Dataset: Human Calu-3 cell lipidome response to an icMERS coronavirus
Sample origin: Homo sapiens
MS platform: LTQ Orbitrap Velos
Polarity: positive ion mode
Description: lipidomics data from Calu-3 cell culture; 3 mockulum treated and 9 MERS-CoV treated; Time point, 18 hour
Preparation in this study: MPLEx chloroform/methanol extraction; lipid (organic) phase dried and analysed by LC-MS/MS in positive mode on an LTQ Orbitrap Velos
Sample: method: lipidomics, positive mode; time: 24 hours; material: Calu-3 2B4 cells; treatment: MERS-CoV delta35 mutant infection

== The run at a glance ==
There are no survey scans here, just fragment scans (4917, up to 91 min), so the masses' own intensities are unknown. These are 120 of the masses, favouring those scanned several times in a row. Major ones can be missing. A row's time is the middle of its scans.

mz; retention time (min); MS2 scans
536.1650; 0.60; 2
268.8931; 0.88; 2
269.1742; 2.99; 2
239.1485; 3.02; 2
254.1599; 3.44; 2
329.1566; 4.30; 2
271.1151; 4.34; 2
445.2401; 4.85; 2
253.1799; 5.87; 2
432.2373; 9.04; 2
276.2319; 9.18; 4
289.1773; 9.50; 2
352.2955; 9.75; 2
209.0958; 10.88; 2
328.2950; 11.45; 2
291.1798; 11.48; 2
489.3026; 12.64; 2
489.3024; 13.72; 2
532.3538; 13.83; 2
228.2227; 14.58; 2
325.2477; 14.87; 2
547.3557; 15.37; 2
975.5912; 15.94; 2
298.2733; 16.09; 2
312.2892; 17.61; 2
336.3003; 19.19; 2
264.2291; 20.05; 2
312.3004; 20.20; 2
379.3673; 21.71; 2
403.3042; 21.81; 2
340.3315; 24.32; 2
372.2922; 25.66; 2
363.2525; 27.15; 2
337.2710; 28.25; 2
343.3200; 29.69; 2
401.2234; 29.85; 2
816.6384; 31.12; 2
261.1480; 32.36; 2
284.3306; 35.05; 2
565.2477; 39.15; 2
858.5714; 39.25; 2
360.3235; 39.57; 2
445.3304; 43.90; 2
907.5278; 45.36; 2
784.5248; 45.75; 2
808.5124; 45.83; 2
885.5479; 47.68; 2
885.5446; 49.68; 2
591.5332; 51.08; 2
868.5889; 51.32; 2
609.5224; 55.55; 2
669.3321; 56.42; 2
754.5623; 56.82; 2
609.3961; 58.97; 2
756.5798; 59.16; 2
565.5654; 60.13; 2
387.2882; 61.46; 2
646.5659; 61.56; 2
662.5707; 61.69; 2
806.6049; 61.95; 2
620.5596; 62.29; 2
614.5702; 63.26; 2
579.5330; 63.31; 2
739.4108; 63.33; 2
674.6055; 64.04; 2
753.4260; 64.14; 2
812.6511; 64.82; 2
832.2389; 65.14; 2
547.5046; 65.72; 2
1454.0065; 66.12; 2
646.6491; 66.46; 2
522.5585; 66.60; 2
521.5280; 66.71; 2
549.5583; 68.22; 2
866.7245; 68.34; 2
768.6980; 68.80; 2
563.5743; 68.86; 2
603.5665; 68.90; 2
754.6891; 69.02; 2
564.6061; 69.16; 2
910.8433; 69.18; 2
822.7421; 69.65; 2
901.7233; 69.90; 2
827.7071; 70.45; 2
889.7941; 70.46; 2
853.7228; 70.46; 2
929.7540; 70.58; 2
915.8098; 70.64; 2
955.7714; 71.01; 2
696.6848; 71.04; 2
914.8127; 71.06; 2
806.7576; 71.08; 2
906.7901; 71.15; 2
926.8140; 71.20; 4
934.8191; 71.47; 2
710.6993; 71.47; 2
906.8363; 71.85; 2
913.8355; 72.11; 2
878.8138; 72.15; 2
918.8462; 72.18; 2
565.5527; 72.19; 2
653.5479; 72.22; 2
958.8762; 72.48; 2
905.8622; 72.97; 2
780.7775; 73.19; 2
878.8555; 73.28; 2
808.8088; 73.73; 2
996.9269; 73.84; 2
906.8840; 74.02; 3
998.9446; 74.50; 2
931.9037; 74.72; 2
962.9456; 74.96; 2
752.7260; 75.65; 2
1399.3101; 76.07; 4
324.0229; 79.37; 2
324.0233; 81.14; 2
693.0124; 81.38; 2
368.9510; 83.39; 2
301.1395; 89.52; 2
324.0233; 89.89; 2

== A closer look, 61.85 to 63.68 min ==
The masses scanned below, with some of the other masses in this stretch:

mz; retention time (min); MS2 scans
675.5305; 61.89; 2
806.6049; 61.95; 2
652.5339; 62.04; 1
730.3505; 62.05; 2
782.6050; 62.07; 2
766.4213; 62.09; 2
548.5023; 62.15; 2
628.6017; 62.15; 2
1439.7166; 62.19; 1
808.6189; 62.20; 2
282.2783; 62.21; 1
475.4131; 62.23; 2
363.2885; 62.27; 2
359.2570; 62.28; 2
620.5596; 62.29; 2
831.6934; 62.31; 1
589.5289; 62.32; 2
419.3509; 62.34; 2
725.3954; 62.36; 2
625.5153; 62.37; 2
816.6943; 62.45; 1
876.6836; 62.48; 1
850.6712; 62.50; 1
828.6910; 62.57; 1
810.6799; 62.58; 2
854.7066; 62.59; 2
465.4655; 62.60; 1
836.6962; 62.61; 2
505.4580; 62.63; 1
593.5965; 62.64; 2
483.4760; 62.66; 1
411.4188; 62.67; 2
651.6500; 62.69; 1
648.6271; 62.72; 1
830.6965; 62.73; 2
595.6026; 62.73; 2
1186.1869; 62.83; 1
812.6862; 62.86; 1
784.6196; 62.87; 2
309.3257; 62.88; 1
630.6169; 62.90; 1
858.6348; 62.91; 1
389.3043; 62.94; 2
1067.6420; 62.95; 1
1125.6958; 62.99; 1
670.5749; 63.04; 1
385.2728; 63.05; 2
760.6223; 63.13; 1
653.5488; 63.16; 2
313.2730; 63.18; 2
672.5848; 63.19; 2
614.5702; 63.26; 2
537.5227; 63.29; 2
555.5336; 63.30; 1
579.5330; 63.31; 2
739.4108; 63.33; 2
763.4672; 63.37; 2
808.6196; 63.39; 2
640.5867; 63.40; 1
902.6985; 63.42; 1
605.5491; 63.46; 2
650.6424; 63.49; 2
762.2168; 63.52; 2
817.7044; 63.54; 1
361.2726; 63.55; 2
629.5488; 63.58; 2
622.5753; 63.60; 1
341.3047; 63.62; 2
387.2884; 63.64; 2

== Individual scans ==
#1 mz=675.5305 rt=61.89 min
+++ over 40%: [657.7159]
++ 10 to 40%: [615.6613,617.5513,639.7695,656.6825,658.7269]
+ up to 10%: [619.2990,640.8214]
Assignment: Reads as inorganic or metal-containing ion. Estimated probability 0.65.

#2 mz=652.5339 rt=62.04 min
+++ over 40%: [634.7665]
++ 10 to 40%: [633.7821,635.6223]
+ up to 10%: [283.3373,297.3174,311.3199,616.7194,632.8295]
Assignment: Reads as inorganic or metal-containing ion. Estimated probability 0.65.

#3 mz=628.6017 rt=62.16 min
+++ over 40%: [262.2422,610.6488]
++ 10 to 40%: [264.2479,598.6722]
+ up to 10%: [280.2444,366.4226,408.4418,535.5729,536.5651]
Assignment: Ion formula C42H78NO2+; adduct and structure open. This scan alone may not settle the call. Some main peaks are unassigned, so the spectrum may be mixed.

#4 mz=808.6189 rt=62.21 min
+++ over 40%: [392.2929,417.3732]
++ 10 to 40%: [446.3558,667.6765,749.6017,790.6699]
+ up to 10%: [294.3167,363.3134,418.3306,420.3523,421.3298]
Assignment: Ion formula probably C47H87NO7P+. Estimated probability 0.79.
Annotated peaks:
417.3732 C28H49O2+
392.2929 C20H43NO4P+
294.3167 C20H40N+

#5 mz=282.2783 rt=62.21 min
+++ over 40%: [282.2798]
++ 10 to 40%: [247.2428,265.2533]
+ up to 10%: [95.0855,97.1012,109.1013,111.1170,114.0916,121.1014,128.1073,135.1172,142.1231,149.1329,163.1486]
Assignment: Tentatively the lipid FA 18:1 amide (C18H35NO, [M+H]+). Estimated probability 0.61.
Annotated peaks:
282.2798 C18H36NO+ (precursor)
265.2533 C18H33O+ (loss of NH3)
247.2428 C18H31+ (loss of H2O + NH3)
149.1329 C11H17+
142.1231 C8H16NO+
135.1172 C10H15+
128.1073 C7H14NO+
121.1014 C9H13+
114.0916 C6H12NO+
111.1170 C8H15+
109.1013 C8H13+
97.1012 C7H13+
95.0855 C7H11+

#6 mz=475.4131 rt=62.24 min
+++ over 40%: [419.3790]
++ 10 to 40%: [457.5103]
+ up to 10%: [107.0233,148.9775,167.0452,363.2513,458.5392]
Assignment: Ion formula probably C31H55O3+. This scan alone may not settle the call. Some main peaks are unassigned, so the spectrum may be mixed.

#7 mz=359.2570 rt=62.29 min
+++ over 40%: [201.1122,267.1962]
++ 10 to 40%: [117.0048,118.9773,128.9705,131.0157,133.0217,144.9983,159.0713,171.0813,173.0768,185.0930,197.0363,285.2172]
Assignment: Ion formula probably C23H35O3+. Some main peaks are unassigned, so the spectrum may be mixed.

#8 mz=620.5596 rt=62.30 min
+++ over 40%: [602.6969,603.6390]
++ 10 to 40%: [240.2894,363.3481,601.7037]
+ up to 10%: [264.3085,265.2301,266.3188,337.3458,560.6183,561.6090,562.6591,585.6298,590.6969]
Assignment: Ion formula probably C39H74NO4+. This scan alone may not settle the call.

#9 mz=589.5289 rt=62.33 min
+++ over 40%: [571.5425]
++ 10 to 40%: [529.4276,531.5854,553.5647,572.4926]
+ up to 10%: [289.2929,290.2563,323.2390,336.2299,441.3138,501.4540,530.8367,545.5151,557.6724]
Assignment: Ion formula probably C37H69N2O3+. This ion alone may not settle the call.

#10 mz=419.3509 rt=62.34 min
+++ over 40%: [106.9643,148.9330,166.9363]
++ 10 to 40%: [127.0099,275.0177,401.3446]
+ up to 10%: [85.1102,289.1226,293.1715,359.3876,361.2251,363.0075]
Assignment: Ion formula C27H47O3+; adduct and structure open. This scan alone may not settle the call. Some main peaks are unassigned, so the spectrum may be mixed.

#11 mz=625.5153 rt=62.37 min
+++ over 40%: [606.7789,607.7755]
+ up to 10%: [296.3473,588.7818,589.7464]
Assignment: Reads as inorganic or metal-containing ion. Estimated probability 0.65.

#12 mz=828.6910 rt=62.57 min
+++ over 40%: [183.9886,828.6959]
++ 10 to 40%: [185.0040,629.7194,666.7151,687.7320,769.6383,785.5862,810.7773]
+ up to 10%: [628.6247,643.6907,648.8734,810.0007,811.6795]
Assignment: Ion formula probably C48H94NO9+. This scan alone may not settle the call.

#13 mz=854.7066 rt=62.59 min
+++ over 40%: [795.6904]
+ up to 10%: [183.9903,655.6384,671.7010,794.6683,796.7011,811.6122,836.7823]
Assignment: Ion formula probably C50H96NO9+. This ion alone may not settle the call.

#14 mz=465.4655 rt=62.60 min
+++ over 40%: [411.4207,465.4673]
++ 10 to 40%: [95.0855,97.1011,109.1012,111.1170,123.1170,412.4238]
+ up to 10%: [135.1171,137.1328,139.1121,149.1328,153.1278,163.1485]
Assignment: Ranked ion formulas (unconfirmed): C31H61O2+ 0.84. If C31H61O2+: assigned ions: 411.4207 C27H55O2+, 163.1485 C12H19+, 153.1278 C10H17O+, 149.1328 C11H17+, 139.1121 C9H15O+, 137.1328 C10H17+, 135.1171 C10H15+, 123.1170 C9H15+, 111.1170 C8H15+, 109.1012 C8H13+, 97.1011 C7H13+, 95.0855 C7H11+.

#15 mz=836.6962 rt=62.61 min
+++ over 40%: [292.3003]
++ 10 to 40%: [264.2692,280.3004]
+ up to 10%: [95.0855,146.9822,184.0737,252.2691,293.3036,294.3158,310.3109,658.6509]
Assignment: Tentatively the lipid HexCer 44:3;O2 (C50H93NO8, [M+H]+). Estimated probability 0.64.
Annotated peaks:
310.3109 C20H40NO+
292.3003 C20H38N+
280.3004 C19H38N+
264.2692 C18H34N+

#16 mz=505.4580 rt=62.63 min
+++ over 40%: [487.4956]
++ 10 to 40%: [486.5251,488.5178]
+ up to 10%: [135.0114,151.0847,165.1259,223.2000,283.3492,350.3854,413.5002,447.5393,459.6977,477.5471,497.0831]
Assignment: Ion formula probably C31H62NaO3+. This ion alone may not settle the call.

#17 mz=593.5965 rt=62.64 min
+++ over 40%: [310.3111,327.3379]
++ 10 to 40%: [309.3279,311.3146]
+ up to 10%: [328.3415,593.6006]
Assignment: [M+H]+ of C38H76N2O2; probably CCCCCCCCCCCCCCCCCC(=O)NCCNC(=O)CCCCCCCCCCCCCCCCC or a near isomer. Estimated probability 0.75. Class: Fatty Acyls.
Annotated peaks:
593.6006 C38H77N2O2+ (precursor)
327.3379 C20H43N2O+
310.3111 C20H40NO+
309.3279 C20H41N2+

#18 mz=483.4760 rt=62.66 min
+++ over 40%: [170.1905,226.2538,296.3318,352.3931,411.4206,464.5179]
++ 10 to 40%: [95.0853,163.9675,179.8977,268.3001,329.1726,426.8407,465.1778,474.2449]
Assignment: Ion formula probably C31H63O3+. This scan alone may not settle the call.

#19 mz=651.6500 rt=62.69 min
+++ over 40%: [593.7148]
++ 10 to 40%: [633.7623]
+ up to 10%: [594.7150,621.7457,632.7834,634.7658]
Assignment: Reads as inorganic or metal-containing ion. Estimated probability 0.65.

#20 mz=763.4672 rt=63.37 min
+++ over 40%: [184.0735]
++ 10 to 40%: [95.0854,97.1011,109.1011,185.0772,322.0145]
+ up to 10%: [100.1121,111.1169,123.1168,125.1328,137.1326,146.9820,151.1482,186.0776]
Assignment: By mass alone: 137.1326 C10H17+, 123.1168 C9H15+, 111.1169 C8H15+, 109.1011 C8H13+, 100.1121 C6H14N+, 97.1011 C7H13+, 95.0854 C7H11+.

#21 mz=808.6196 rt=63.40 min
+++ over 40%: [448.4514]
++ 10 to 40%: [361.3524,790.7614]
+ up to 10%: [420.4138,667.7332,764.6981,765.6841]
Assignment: Ion formula C47H87NO7P+; adduct and structure open. This scan alone may not settle the call. Estimated probability 0.97.
Annotated peaks:
448.4514 C30H58NO+

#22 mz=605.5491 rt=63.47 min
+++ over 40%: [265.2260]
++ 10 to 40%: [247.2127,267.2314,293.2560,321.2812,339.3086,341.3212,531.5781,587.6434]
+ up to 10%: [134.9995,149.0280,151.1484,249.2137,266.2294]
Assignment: Ion formula C39H73O4+; adduct and structure open. This scan alone may not settle the call.

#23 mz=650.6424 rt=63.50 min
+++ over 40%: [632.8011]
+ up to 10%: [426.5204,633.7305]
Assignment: Ion formula probably C42H84NO3+.

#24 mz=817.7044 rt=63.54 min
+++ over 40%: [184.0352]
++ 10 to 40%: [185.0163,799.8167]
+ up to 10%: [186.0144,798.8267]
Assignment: Ion formula probably C47H96N2O6P+. The selected precursor is its M+2 isotope peak.

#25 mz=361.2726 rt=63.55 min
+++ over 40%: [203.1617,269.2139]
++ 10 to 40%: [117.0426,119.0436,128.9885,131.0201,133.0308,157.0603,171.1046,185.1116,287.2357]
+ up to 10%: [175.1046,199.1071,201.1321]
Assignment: Ion formula probably C23H37O3+. This scan alone may not settle the call. Some main peaks are unassigned, so the spectrum may be mixed.

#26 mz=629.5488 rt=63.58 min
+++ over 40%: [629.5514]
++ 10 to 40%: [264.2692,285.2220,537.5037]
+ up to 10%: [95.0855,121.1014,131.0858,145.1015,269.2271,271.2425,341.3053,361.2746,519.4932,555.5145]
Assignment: Ion formula probably C41H73O4+. Estimated probability 0.51.
Annotated peaks:
629.5514 C41H73O4+ (precursor)
555.5145 C38H67O2+ (loss of C3H6O2)
537.5037 C38H65O+ (loss of C3H8O3)
519.4932 C38H63+
361.2746 C23H37O3+
341.3053 C21H41O3+
285.2220 C20H29O+
271.2425 C20H31+
269.2271 C20H29+
145.1015 C11H13+
131.0858 C10H11+
121.1014 C9H13+
95.0855 C7H11+

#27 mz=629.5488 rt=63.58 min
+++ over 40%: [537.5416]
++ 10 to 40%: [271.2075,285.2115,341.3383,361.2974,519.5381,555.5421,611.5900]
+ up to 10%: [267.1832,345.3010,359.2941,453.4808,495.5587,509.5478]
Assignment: Ion formula probably C41H73O4+.

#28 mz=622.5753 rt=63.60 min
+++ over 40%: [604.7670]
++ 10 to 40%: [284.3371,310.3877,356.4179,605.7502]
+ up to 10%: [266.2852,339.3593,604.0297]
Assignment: Ion formula probably C39H76NO4+. This ion alone may not settle the call.

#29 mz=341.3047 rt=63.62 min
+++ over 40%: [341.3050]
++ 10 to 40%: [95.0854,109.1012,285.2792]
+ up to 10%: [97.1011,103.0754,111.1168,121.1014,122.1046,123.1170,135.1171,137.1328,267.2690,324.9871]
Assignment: Tentatively the lipid MG 18:0 (C21H42O4, [M+H-H2O]+). Estimated probability 0.55.
Annotated peaks:
341.3050 C21H41O3+ (precursor)
285.2792 C18H37O2+ (loss of C3H4O)
267.2690 C18H35O+ (loss of C3H6O2)
137.1328 C10H17+
135.1171 C10H15+
123.1170 C9H15+
121.1014 C9H13+
111.1168 C8H15+
109.1012 C8H13+
103.0754 C5H11O2+
97.1011 C7H13+
95.0854 C7H11+

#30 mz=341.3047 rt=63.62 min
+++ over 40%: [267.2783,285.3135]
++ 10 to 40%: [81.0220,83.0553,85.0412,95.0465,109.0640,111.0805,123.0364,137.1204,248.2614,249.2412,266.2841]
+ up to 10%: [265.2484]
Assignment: Ion formula C21H41O3+; adduct and structure open. This scan alone may not settle the call.

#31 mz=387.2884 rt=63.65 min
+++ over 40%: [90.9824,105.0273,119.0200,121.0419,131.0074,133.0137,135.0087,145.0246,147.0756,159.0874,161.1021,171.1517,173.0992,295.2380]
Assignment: Ion formula probably C25H39O3+. Some main peaks are unassigned, so the spectrum may be mixed.

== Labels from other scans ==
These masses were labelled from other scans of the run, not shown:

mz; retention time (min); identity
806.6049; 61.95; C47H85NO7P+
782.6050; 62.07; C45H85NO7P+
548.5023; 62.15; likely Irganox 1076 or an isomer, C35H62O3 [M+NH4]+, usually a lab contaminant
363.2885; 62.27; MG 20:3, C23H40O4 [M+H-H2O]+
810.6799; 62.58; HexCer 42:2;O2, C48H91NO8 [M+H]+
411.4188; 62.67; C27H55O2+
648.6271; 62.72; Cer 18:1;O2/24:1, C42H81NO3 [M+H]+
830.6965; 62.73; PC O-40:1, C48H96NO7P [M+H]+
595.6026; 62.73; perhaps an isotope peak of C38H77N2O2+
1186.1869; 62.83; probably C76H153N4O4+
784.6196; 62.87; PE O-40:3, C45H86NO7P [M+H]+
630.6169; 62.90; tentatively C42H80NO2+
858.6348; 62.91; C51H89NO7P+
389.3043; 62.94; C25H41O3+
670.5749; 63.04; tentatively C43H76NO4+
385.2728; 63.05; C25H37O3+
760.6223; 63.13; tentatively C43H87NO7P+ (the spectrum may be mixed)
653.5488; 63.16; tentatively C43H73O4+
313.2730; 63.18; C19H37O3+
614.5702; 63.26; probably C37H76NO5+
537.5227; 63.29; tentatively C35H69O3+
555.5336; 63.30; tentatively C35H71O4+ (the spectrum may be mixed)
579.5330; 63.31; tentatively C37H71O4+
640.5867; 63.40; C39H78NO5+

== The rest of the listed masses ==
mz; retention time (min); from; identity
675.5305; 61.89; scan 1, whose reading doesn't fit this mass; no label
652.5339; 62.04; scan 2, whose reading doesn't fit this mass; no label
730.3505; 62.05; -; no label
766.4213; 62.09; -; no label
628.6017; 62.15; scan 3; probably C42H78NO2+ (the spectrum may be mixed)
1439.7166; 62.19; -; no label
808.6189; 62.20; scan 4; tentatively C47H87NO7P+
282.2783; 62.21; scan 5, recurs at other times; tentatively FA 18:1 amide, C18H35NO [M+H]+, usually a lab contaminant (perhaps background, or a peak's tail)
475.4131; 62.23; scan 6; tentatively C31H55O3+ (the spectrum may be mixed)
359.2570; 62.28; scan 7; tentatively C23H35O3+ (the spectrum may be mixed)
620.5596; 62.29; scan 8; tentatively C39H74NO4+
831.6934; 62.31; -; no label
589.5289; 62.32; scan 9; tentatively C37H69N2O3+
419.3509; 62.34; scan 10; probably C27H47O3+ (the spectrum may be mixed)
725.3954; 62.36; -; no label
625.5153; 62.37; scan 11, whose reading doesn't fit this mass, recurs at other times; no label (perhaps background, or a peak's tail)
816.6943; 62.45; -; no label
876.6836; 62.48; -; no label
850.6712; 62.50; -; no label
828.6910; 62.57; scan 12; tentatively C48H94NO9+
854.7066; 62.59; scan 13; tentatively C50H96NO9+
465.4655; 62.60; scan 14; no label
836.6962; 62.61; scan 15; tentatively HexCer 44:3;O2, C50H93NO8 [M+H]+
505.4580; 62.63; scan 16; tentatively C31H62NaO3+
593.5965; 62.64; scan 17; likely CCCCCCCCCCCCCCCCCC(=O)NCCNC(=O)CCCCCCCCCCCCCCCCC or an isomer, C38H76N2O2 [M+H]+, usually a lab contaminant
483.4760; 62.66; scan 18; tentatively C31H63O3+
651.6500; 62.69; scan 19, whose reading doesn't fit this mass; no label
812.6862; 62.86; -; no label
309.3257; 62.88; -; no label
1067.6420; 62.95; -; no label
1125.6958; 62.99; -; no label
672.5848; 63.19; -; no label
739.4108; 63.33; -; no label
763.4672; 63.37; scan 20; no label
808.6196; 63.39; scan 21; probably C47H87NO7P+
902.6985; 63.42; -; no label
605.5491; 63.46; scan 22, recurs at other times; probably C39H73O4+ (perhaps background, or a peak's tail)
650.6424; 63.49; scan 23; tentatively C42H84NO3+
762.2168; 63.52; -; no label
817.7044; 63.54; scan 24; perhaps an isotope peak of C47H96N2O6P+
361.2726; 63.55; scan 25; tentatively C23H37O3+ (the spectrum may be mixed)
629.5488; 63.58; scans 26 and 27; tentatively C41H73O4+
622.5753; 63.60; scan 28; tentatively C39H76NO4+
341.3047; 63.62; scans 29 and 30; tentatively MG 18:0, C21H42O4 [M+H-H2O]+
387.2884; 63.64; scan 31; tentatively C25H39O3+ (the spectrum may be mixed)